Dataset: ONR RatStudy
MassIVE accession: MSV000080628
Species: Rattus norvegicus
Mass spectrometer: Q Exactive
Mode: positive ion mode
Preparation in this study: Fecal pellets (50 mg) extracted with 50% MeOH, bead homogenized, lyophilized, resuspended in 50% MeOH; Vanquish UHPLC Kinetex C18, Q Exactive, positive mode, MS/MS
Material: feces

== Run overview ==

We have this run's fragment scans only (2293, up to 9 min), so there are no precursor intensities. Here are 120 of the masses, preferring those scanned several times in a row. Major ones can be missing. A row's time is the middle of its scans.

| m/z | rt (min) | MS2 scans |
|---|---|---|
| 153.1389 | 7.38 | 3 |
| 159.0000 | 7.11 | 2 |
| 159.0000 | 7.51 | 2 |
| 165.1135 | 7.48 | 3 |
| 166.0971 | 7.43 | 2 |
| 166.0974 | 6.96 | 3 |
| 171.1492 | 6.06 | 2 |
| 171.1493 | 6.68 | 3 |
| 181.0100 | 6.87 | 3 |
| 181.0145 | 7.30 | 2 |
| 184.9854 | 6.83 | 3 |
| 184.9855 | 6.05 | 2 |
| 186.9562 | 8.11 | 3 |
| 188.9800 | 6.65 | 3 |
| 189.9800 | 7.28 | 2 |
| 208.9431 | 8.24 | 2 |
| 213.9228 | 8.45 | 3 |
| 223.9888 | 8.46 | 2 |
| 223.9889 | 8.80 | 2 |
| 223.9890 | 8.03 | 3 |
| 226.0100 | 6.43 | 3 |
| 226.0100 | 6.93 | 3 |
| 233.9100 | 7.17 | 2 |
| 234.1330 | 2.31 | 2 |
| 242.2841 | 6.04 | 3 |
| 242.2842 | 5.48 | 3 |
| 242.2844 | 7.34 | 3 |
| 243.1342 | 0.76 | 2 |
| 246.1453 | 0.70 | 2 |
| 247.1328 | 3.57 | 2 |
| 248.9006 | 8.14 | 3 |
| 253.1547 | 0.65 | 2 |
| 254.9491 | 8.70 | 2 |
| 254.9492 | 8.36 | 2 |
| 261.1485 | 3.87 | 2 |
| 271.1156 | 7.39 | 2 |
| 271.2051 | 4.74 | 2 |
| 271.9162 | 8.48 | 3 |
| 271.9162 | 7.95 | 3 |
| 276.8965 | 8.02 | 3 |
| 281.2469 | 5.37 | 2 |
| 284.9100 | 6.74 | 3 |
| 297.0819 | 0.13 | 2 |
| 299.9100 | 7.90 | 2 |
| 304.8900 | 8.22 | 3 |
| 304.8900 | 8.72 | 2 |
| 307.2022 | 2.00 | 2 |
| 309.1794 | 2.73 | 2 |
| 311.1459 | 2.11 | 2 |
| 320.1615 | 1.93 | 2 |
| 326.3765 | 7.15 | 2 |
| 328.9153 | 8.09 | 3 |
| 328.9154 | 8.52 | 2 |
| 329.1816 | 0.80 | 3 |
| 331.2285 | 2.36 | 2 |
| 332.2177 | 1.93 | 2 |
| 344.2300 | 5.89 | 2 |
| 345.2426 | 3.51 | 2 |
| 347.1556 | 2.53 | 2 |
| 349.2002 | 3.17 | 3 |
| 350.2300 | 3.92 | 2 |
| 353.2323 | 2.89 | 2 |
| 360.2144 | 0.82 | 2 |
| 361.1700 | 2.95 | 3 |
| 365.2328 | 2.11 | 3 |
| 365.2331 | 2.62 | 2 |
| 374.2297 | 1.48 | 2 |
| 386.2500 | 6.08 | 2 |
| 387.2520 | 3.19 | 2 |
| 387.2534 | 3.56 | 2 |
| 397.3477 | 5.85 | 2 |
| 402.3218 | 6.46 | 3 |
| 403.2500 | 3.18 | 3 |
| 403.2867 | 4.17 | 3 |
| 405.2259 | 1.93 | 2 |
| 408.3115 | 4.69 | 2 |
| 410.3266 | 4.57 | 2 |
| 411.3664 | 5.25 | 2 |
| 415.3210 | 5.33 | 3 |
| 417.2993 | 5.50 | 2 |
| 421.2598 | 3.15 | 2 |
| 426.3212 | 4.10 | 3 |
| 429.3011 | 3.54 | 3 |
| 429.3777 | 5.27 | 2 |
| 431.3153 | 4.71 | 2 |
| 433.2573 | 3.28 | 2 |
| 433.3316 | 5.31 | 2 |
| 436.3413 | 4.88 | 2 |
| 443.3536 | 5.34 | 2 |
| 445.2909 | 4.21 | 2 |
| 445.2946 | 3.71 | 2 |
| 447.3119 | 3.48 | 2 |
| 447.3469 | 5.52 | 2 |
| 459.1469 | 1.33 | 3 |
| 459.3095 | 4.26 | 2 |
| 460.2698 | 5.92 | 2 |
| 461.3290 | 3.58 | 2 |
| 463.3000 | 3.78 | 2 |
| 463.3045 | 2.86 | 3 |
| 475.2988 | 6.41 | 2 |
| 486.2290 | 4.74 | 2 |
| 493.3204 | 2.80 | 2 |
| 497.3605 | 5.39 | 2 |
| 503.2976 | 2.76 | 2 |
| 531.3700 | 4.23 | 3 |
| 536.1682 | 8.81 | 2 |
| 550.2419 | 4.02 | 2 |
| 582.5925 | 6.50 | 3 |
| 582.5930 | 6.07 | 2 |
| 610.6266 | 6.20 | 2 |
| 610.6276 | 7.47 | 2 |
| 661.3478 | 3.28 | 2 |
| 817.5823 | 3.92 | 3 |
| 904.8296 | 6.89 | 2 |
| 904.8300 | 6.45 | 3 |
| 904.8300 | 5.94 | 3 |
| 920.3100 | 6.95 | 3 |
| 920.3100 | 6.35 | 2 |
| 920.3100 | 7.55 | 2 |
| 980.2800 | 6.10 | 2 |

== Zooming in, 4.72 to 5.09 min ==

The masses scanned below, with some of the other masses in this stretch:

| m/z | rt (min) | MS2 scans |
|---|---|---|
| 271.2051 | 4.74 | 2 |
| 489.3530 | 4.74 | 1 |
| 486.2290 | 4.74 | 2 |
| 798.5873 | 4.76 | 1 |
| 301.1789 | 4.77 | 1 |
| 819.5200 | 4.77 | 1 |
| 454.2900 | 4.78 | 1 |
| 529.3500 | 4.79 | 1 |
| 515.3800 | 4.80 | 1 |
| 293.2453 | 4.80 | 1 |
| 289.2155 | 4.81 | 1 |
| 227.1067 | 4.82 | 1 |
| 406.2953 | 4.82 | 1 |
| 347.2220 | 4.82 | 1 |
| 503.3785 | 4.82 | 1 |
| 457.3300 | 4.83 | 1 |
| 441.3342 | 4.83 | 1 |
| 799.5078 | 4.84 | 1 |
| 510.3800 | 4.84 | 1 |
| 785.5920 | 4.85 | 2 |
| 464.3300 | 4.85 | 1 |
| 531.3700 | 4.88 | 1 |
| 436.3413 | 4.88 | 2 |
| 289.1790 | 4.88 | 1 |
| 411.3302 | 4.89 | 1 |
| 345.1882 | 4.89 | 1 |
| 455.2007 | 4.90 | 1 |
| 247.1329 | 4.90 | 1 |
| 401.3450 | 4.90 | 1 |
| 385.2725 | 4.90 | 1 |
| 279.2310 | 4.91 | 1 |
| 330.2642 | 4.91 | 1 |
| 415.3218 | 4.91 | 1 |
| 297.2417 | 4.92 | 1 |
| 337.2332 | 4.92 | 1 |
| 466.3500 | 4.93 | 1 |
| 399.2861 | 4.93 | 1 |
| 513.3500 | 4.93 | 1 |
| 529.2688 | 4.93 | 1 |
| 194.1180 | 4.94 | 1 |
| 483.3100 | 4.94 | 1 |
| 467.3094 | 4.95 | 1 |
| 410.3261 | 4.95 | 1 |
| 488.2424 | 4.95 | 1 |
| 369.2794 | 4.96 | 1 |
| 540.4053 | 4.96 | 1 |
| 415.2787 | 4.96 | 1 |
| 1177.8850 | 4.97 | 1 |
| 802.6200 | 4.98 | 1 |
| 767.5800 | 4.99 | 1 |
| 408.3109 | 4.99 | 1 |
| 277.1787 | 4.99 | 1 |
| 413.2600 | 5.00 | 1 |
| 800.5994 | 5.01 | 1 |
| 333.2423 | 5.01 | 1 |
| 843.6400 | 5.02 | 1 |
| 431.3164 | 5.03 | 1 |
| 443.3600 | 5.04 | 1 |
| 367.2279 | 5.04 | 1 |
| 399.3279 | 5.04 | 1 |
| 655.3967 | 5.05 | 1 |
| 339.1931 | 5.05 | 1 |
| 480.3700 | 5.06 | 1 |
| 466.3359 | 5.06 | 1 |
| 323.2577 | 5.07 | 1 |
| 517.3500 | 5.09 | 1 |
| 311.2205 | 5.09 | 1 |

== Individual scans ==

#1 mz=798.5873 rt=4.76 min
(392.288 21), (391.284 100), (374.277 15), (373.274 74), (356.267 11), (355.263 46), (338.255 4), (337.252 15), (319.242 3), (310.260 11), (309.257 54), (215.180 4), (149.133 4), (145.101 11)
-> [2M+NH4]+ of C24H38O4; probably 12-Ketolithocholic acid, CC(CCC(=O)O)C1CCC2C3CCC4CC(O)CCC4(C)C3CC(=O)C12C or a near isomer. This ion alone may not settle the call.

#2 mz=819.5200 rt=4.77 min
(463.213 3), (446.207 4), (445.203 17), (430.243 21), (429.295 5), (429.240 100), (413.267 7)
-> Comes out with scan 1, and the two masses fit one molecule, C24H38O4, as [2M+NH4]+ there and [2M+K]+ here. So this ion is probably C48H76KO8+.

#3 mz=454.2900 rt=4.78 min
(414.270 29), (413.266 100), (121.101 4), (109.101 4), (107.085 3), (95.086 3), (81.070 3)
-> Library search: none. Candidate ion formulas, none certain: C23H40N3O6+, score 0.12.

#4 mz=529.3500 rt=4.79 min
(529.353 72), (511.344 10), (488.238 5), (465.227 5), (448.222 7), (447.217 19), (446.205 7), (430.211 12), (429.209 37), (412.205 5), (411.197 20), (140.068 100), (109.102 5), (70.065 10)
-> Composition C30H50NaO6+; not identified further. A better scan would help confirm this. Some main peaks are unassigned, so the spectrum may be mixed.

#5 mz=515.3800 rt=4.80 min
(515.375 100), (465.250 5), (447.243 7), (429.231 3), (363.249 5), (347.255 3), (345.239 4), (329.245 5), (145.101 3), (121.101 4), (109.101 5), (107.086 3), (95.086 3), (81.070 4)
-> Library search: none. No confident formula. Low-mass fragments fit 145.101 C11H13+, 109.101 C8H13+, 107.086 C8H11+, 95.086 C7H11+, 81.070 C6H9+.

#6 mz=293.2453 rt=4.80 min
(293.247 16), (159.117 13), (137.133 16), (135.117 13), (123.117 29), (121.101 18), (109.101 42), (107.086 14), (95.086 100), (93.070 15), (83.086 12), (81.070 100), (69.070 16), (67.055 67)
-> Tentatively the lipid FA 18:3 methyl ester (C19H32O2, [M+H]+).

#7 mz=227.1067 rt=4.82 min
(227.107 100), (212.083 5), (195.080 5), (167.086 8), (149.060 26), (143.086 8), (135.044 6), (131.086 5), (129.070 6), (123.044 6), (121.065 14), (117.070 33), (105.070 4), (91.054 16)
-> Peaks explained: 167.086 C13H11+, 149.060 C9H9O2+, 143.086 C11H11+, 121.065 C8H9O+, 117.070 C9H9+, 91.054 C7H7+. [M+H]+ of C15H14O2; best candidate, uncertain: Pinosylvin methyl ether, COc1cc(O)cc(C=Cc2ccccc2)c1.
Candidates for C15H14O2 [M+H]+, with the chance of each:
Pinosylvin methyl ether, COc1cc(O)cc(C=Cc2ccccc2)c1, p=65%
C=C1C(OC)=CC(=O)C1C=Cc1ccccc1, p=4%
5-methoxy-2-[(E)-2-phenylethenyl]phenol, COc1ccc(C=Cc2ccccc2)c(O)c1, p=3%
other, p=28%

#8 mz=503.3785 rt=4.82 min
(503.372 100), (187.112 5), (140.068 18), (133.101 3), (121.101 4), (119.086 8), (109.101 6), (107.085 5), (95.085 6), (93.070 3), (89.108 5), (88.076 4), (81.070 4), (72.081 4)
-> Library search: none. No confident formula. Low-mass fragments fit 119.086 C9H11+, 109.101 C8H13+, 107.085 C8H11+, 95.085 C7H11+, 89.108 C4H13N2+.

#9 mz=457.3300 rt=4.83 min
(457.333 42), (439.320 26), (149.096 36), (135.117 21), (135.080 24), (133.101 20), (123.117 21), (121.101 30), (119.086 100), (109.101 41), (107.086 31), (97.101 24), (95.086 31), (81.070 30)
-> Ion formula probably C29H45O4+. A better scan would help confirm this.

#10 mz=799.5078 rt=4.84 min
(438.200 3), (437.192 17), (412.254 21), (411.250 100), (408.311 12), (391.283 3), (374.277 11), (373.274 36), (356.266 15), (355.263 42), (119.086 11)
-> Ion formula probably C48H72NaO8+.

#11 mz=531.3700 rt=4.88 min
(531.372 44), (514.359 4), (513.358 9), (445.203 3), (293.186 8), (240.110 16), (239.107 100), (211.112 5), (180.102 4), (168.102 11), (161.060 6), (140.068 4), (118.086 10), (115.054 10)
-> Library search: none. No confident formula. Low-mass fragments fit 118.086 C5H12NO2+, 115.054 C9H7+.

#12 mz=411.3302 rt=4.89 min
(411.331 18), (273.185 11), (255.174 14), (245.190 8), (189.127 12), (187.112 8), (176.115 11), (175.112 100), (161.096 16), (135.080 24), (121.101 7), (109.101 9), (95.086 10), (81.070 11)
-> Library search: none. Candidate ion formulas, none certain: C22H43N4O3+, score 0.43. Low-mass fragments fit 109.101 C8H13+, 95.086 C7H11+, 81.070 C6H9+.

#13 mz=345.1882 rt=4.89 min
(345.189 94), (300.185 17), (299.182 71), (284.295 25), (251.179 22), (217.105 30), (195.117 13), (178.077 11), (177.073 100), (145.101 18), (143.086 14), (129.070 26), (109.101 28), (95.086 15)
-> Likely formula C21H28O2S ([M+H]+, ion C21H29O2S+).

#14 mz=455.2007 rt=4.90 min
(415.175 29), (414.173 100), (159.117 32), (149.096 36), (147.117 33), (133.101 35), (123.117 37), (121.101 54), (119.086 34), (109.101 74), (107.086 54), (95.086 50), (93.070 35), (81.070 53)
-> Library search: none. No confident formula. Low-mass fragments fit 123.117 C9H15+, 109.101 C8H13+, 107.086 C8H11+, 95.086 C7H11+, 81.070 C6H9+.

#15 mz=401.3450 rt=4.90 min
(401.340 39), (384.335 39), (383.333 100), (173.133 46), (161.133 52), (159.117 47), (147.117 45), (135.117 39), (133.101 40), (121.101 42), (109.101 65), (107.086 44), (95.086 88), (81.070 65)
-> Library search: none. Candidate ion formulas, none certain: C24H49O2S+, score 0.10. Losses from the precursor: H2O to 383.333. Low-mass fragments fit 161.133 C12H17+, 159.117 C12H15+, 109.101 C8H13+, 95.086 C7H11+, 81.070 C6H9+.

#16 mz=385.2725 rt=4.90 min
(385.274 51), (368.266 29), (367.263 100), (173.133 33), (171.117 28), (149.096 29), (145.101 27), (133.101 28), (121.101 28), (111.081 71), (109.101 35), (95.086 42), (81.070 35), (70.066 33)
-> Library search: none. No confident formula. Losses from the precursor: H2O to 367.263. Low-mass fragments fit 173.133 C13H17+, 109.101 C8H13+, 95.086 C7H11+, 81.070 C6H9+, 70.066 C4H8N+. Possible markers: 70.066 (proline immonium).

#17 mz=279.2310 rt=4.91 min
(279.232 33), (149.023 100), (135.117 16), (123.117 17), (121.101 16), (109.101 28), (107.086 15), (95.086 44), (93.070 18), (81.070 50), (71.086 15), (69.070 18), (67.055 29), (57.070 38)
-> Composition C18H31O2+; not identified further. Likely class: Fatty Acyls.

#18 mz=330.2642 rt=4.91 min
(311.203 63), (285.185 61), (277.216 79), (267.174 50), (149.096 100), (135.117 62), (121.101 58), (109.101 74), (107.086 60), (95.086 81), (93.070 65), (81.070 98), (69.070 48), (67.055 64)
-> Ion formula probably C18H36NO4+. A better scan would help confirm this.

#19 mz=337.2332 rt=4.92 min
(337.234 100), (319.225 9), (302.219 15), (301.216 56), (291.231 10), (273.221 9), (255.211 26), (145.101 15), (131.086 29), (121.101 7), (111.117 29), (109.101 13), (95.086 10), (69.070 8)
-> Ion formula probably C18H34NaO4+. This ion alone may not settle the call.

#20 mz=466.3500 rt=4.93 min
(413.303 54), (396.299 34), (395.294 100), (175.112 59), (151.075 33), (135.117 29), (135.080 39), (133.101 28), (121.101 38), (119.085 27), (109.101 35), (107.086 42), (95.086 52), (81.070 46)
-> Likely formula C27H44O5 ([M+NH4]+, ion C27H48NO5+). Likely class: Steroids and steroid derivatives. A better scan would help confirm this.
Candidates for C27H44O5 [M+NH4]+, with the chance of each:
3alpha,12alpha-Dihydroxy-7-oxo-5beta-cholestan-26-oic acid, CC(CCCC(C)C1CCC2C3C(=O)CC4CC(O)CCC4(C)C3CC(O)C12C)C(=O)O, p=10%
CC(C)CC1(O)CC(C)C2C1C(=O)C1C3C(O)C(O)C4CC(O)CCC4(C)C3CCC12C, p=9%
other, p=81%

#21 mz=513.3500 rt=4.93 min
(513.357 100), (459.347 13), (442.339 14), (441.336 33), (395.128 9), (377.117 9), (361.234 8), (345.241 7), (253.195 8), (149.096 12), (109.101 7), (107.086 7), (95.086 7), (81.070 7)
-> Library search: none. No confident formula. Low-mass fragments fit 109.101 C8H13+, 107.086 C8H11+, 95.086 C7H11+, 81.070 C6H9+.

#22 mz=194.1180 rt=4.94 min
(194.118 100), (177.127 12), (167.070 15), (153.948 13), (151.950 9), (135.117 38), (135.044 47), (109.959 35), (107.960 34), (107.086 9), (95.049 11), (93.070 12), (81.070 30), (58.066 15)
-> Peaks explained: 135.117 C10H15+, 135.044 C8H7O2+, 81.070 C6H9+. Likely formula C11H15NO2 ([M+H]+, ion C11H16NO2+).

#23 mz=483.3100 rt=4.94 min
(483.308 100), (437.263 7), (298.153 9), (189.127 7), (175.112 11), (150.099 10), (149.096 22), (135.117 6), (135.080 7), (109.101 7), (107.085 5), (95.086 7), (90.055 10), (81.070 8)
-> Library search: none. No confident formula. Low-mass fragments fit 135.117 C10H15+, 109.101 C8H13+, 95.086 C7H11+, 90.055 C3H8NO2+, 81.070 C6H9+.

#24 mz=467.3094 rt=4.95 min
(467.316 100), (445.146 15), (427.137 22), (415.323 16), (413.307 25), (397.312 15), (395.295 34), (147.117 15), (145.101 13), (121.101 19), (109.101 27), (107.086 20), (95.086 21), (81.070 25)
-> Ion formula probably C28H44NaO4+. A better scan would help confirm this.

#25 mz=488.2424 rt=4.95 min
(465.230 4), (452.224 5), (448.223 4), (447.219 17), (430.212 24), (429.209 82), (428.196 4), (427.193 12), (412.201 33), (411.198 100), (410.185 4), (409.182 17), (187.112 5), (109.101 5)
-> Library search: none. Candidate ion formulas, none certain: C30H34NO5+, score 0.36. Low-mass fragments fit 109.101 C8H13+.

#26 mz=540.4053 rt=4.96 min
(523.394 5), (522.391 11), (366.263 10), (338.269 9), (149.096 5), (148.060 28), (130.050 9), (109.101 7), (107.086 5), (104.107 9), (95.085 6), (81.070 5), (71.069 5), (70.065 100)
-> Fragment formulas: 522.391 C34H52NO3+, 366.263 C21H36NO4+, 148.060 C5H10NO4+, 70.065 C4H8N+. Ion formula probably C34H54NO4+.

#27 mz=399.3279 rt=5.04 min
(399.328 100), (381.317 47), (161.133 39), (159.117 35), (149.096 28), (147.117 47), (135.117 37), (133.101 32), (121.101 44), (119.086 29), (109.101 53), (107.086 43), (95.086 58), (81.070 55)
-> Level 4: C27H43O2+.

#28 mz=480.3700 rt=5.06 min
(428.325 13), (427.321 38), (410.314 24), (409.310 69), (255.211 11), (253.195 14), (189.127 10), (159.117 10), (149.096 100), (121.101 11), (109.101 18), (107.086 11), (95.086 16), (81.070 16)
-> Likely formula C28H46O5 ([M+NH4]+, ion C28H50NO5+). A better scan would help confirm this.

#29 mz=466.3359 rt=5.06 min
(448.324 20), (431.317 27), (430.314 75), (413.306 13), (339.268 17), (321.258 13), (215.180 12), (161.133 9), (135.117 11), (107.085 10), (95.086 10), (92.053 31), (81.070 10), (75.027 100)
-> [M+H]+ of C27H47NO3S; a weak lead is CSCCNC(=O)CCC(C)C1CCC2C3CCC4CC(O)CCC4(C)C3CC(O)C12C or something close to it.
Candidates for C27H47NO3S [M+H]+, with the chance of each:
CSCCNC(=O)CCC(C)C1CCC2C3CCC4CC(O)CCC4(C)C3CC(O)C12C, p=43%
CSCCNC(=O)CCC(C)C1CCC2C3C(O)CC4CC(O)CCC4(C)C3CCC12C, p=19%
other, p=38%

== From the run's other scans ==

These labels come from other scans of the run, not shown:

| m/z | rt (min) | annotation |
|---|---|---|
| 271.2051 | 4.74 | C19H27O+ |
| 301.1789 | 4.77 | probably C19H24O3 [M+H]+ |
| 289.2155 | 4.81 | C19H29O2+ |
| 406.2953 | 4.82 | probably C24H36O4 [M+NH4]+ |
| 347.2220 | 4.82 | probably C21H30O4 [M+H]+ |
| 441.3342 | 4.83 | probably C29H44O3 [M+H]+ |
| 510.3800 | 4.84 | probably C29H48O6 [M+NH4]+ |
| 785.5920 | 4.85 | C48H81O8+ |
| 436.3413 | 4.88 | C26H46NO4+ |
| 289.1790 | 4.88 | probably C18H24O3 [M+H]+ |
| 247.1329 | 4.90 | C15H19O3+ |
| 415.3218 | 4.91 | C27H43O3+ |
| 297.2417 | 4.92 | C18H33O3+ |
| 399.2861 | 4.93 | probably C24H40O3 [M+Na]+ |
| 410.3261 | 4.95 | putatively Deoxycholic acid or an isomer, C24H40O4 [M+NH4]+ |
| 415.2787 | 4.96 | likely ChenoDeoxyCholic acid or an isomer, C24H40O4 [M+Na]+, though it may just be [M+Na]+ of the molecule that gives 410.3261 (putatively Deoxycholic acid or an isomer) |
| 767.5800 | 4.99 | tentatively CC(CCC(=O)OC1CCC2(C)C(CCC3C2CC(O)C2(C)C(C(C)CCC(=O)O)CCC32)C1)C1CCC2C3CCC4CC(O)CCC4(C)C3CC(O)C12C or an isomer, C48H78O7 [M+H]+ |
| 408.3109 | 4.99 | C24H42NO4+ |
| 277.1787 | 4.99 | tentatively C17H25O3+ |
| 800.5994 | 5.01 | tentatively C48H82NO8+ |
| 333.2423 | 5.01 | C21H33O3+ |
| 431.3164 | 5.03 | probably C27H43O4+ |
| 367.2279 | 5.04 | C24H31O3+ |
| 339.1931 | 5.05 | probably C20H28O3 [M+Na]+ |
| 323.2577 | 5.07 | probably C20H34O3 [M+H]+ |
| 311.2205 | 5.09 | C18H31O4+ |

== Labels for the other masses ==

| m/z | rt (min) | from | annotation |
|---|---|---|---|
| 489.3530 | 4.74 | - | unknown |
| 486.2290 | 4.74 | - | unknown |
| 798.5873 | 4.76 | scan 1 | likely 12-Ketolithocholic acid or an isomer, C24H38O4 [2M+NH4]+ |
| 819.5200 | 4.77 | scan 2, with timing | probably [2M+K]+ of the molecule that gives 798.5873 (likely 12-Ketolithocholic acid or an isomer) |
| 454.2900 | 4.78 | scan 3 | unknown |
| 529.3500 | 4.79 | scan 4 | probably C30H50NaO6+ (the spectrum may be mixed) |
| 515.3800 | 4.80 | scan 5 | unknown |
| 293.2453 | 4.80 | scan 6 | tentatively FA 18:3 methyl ester, C19H32O2 [M+H]+ |
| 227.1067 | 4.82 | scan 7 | tentatively Pinosylvin methyl ether, C15H14O2 [M+H]+ |
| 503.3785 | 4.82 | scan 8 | unknown |
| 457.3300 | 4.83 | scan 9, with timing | probably [M+H-2H2O]+ of the molecule that gives 510.3800 (C29H48O6) |
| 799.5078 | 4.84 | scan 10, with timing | probably [2M+Na]+ of the molecule that gives 406.2953 (C24H36O4) |
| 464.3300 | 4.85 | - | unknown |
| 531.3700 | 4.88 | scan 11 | unknown |
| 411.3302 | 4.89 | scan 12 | unknown |
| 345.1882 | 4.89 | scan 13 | probably C21H28O2S [M+H]+ |
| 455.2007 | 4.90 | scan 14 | unknown |
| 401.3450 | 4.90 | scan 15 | unknown |
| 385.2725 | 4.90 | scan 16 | unknown |
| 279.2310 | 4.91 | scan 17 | C18H31O2+ |
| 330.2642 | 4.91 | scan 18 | tentatively C18H36NO4+ |
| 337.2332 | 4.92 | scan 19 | tentatively C18H34NaO4+ |
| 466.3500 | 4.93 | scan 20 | probably C27H44O5 [M+NH4]+ |
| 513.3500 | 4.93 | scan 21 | unknown |
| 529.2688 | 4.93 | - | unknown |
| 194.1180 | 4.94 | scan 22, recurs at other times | probably C11H15NO2 [M+H]+ (perhaps background, or a peak's tail) |
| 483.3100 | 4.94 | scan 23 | unknown |
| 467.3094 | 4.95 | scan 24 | tentatively C28H44NaO4+ |
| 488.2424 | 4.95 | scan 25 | unknown |
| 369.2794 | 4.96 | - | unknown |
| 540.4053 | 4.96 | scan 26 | tentatively C34H54NO4+ |
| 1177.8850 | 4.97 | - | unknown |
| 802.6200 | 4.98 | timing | probably [2M+NH4]+ of the molecule that gives 410.3261 (putatively Deoxycholic acid or an isomer) |
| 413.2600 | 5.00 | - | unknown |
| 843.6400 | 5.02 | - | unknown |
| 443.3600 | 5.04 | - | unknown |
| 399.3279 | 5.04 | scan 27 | C27H43O2+ |
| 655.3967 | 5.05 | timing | probably [2M+Na]+ of the molecule that gives 339.1931 (C20H28O3) |
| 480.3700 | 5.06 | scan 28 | probably C28H46O5 [M+NH4]+ |
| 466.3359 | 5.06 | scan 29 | tentatively CSCCNC(=O)CCC(C)C1CCC2C3CCC4CC(O)CCC4(C)C3CC(O)C12C or an isomer, C27H47NO3S [M+H]+ |
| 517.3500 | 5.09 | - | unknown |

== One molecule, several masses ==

- At 4.76 min, 2 masses probably come from one molecule, likely 12-Ketolithocholic acid or an isomer (C24H38O4): 798.5873 [2M+NH4]+ and 819.5200 [2M+K]+.
- At 4.82 min, 2 masses probably come from one molecule, C24H36O4: 406.2953 [M+NH4]+ and 799.5078 [2M+Na]+.
- At 4.84 min, 2 masses probably come from one molecule, C29H48O6: 510.3800 [M+NH4]+ and 457.3300 [M+H-2H2O]+.
- At 4.95 min, 2 masses probably come from one molecule, putatively Deoxycholic acid or an isomer (C24H40O4): 410.3261 [M+NH4]+ and 802.6200 [2M+NH4]+.
- At 5.05 min, 2 masses probably come from one molecule, C20H28O3: 339.1931 [M+Na]+ and 655.3967 [2M+Na]+.